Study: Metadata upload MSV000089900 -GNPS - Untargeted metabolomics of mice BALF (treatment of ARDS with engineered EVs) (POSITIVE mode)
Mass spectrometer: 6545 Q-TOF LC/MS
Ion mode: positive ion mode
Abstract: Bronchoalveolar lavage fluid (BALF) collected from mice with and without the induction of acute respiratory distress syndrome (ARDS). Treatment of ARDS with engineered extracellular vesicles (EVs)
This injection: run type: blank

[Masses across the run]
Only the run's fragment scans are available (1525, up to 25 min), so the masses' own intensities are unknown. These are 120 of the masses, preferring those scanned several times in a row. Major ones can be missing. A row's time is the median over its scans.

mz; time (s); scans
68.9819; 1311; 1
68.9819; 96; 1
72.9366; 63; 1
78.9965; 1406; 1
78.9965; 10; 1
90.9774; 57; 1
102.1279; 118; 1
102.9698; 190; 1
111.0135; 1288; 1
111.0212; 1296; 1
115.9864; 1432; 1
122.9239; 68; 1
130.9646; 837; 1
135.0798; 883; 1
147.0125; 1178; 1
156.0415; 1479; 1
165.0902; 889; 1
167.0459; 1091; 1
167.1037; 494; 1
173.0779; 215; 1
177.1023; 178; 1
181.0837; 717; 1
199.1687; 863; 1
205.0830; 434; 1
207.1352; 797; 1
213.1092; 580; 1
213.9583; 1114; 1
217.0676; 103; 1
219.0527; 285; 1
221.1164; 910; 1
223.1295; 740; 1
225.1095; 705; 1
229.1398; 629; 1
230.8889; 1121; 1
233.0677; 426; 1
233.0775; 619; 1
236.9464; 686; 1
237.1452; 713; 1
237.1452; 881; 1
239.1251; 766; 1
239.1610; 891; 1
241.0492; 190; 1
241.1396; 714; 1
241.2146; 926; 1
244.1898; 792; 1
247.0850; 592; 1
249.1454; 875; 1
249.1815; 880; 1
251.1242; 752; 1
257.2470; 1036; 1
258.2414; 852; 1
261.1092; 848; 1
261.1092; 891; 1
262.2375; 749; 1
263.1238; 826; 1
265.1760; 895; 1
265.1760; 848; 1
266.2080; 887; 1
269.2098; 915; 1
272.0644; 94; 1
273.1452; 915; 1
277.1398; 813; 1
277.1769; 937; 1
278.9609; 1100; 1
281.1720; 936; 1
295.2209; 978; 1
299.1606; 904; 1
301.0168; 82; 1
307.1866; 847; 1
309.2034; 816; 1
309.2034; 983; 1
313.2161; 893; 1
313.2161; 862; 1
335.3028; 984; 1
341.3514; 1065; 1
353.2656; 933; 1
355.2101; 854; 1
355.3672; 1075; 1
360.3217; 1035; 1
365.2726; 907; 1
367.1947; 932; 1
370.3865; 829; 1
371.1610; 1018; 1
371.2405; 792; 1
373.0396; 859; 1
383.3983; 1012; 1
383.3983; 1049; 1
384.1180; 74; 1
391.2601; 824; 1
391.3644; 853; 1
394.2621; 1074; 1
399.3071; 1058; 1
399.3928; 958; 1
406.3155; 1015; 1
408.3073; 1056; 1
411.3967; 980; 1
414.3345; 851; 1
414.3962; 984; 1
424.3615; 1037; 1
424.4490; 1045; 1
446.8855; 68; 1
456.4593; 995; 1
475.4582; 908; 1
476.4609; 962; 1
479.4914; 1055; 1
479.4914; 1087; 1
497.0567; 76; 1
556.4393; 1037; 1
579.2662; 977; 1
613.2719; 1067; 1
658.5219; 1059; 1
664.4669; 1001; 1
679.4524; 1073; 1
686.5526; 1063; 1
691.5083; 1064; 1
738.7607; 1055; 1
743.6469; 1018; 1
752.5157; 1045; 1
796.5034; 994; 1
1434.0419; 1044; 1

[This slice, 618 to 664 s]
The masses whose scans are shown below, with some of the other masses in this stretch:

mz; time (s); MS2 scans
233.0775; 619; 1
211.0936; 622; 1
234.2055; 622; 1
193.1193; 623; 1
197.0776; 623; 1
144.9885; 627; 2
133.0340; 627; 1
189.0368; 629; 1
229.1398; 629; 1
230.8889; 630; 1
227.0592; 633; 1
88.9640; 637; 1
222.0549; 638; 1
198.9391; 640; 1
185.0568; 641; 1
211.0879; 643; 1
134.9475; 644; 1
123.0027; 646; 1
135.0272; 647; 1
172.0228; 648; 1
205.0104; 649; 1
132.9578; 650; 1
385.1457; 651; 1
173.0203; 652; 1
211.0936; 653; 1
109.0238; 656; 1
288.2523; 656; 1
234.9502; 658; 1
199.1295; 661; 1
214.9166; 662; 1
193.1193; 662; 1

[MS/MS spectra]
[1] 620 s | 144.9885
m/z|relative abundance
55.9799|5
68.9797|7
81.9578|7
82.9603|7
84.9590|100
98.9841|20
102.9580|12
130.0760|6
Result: Reads as inorganic or metal-containing ion. Estimated probability 0.80.

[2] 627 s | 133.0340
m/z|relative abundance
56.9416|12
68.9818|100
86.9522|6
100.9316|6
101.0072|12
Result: Probably not a sample metabolite as such: magnesium adduct ion, MgC3H9O4+. Estimated probability 0.74.

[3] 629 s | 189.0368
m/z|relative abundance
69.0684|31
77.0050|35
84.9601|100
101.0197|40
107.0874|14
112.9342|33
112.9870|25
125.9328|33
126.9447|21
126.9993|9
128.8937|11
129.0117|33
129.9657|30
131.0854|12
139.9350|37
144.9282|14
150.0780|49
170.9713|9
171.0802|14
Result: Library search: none. Formula: undetermined.

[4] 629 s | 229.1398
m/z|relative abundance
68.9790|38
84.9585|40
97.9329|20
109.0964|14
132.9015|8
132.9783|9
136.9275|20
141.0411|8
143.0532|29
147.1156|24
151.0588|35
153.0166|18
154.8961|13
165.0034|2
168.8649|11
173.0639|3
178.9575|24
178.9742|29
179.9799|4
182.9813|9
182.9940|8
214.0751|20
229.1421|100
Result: The ion is C10H22NaO4+. Another ion of the same compound would help confirm this. Some main peaks are unassigned, so the spectrum may be mixed.

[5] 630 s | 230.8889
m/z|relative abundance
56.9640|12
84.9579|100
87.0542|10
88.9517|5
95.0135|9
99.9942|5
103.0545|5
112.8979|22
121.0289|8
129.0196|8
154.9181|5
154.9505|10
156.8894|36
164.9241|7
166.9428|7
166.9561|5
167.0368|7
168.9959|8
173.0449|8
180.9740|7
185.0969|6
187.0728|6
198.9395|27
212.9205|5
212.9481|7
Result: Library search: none. Formula: undetermined. Mass differences fit C2H2O3 to 156.8894.

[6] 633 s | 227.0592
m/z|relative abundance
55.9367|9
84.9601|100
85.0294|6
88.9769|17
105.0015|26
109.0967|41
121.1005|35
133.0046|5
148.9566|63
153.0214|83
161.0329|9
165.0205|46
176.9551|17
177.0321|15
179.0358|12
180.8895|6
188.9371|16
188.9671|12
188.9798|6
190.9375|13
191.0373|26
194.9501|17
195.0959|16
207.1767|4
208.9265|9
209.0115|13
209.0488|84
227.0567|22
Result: Tentative composition C8H11N4O2S+. This scan alone may not settle the call. Some main peaks are unassigned, so the spectrum may be mixed.

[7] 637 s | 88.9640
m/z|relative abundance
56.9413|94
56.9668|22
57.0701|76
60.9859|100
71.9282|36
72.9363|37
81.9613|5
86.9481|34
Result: Reads as inorganic or metal-containing ion. Estimated probability 0.80.

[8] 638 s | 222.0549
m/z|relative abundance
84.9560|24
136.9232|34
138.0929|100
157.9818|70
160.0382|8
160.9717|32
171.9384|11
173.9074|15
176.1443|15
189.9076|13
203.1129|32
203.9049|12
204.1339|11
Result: Tentative composition C9H13NNaO2S+. Another ion of the same compound would help confirm this. Some main peaks are unassigned, so the spectrum may be mixed.

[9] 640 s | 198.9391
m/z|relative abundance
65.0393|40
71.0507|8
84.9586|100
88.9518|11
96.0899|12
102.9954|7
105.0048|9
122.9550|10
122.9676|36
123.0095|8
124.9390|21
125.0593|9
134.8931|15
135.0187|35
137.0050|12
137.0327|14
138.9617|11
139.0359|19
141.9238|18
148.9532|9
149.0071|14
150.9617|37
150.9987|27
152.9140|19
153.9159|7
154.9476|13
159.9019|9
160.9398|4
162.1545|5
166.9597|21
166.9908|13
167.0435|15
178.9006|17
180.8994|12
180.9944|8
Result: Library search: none. Formula: undetermined. Mass differences fit CO2 to 154.9476, C2H2O3 to 124.9390.

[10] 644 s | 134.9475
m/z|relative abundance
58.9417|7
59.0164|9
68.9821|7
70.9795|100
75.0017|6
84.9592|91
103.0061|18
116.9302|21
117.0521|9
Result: Reads as inorganic or metal-containing ion. Estimated probability 0.80.

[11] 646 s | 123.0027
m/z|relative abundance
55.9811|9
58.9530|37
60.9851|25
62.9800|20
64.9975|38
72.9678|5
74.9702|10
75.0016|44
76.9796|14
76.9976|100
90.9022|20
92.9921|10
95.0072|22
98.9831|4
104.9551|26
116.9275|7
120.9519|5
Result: Reads as inorganic or metal-containing ion. This scan alone may not settle the call. Estimated probability 0.67.

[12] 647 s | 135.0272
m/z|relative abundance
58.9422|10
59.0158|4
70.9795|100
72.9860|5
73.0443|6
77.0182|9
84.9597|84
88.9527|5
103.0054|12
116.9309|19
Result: Reads as inorganic or metal-containing ion. Estimated probability 0.80.

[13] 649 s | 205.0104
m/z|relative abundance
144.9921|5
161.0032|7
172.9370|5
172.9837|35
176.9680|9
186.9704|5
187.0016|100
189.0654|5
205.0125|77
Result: Tentative composition C3H10O8P+. Another ion of the same compound would help confirm this. Estimated probability 0.55.

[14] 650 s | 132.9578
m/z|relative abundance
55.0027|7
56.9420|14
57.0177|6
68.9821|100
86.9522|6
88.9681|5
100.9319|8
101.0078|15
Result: Reads as inorganic or metal-containing ion. Estimated probability 0.80.

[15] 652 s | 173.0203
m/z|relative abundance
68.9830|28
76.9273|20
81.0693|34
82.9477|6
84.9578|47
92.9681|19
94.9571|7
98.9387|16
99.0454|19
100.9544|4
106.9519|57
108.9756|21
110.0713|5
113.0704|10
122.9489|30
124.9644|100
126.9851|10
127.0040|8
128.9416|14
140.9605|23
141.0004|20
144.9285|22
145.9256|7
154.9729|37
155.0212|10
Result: Reads as inorganic or metal-containing ion. This scan alone may not settle the call. Estimated probability 0.78.

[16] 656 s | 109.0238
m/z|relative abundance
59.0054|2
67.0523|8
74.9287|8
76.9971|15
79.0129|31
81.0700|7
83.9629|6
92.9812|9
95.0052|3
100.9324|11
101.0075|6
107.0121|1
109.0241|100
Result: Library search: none. Formula: undetermined. Mass differences fit CH2O to 79.0129, CH4O to 76.9971.

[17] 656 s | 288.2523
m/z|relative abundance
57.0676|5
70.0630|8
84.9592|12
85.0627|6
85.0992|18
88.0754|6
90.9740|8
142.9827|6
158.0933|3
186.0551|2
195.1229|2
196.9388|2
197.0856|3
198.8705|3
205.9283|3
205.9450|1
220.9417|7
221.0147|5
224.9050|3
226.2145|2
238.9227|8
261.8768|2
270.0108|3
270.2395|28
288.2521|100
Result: Tentative composition C16H34NO3+. This scan alone may not settle the call.

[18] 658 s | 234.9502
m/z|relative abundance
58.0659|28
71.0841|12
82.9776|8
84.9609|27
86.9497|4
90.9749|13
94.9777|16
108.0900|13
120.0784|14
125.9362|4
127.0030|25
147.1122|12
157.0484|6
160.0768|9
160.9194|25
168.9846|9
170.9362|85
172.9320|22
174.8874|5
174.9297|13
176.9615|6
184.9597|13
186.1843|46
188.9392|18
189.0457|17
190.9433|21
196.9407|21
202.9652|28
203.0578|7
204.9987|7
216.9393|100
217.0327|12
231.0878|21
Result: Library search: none. Formula: undetermined. Mass differences fit H2O to 216.9393, C2H4O2 to 174.9297.

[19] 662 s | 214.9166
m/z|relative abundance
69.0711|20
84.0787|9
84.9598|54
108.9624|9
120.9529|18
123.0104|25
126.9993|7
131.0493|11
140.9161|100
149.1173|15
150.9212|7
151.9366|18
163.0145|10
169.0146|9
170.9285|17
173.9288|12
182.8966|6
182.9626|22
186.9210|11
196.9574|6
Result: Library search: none. Formula: undetermined. Mass differences fit CO to 186.9210, C2H2O3 to 140.9161.

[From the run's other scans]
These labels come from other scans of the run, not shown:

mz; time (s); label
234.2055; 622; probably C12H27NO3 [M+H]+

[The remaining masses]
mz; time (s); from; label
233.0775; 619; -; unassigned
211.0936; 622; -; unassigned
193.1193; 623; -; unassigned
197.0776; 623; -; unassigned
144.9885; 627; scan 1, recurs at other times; probably an inorganic or metal-containing ion (perhaps background, or a peak's tail)
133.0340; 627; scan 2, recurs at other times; probably a magnesium adduct ion (perhaps background, or a peak's tail)
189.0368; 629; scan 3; unassigned
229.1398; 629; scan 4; probably C10H22NaO4+ (the spectrum may be mixed)
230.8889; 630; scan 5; unassigned
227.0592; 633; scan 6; tentatively C8H11N4O2S+ (the spectrum may be mixed)
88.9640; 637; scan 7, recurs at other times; probably an inorganic or metal-containing ion (perhaps background, or a peak's tail)
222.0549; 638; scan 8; tentatively C9H13NNaO2S+ (the spectrum may be mixed)
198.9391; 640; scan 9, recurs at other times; unassigned (perhaps background, or a peak's tail)
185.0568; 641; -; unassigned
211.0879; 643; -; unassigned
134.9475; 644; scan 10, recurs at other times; probably an inorganic or metal-containing ion (perhaps background, or a peak's tail)
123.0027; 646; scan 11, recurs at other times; probably an inorganic or metal-containing ion (perhaps background, or a peak's tail)
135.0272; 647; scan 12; probably an inorganic or metal-containing ion
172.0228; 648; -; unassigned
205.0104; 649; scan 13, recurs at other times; tentatively C3H10O8P+ (perhaps background, or a peak's tail)
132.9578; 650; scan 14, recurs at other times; probably an inorganic or metal-containing ion (perhaps background, or a peak's tail)
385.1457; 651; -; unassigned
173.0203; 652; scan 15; probably an inorganic or metal-containing ion
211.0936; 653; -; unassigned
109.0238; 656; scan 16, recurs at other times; unassigned (perhaps background, or a peak's tail)
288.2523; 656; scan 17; tentatively C16H34NO3+
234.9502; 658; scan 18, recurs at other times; unassigned (perhaps background, or a peak's tail)
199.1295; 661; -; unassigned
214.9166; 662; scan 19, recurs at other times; unassigned (perhaps background, or a peak's tail)
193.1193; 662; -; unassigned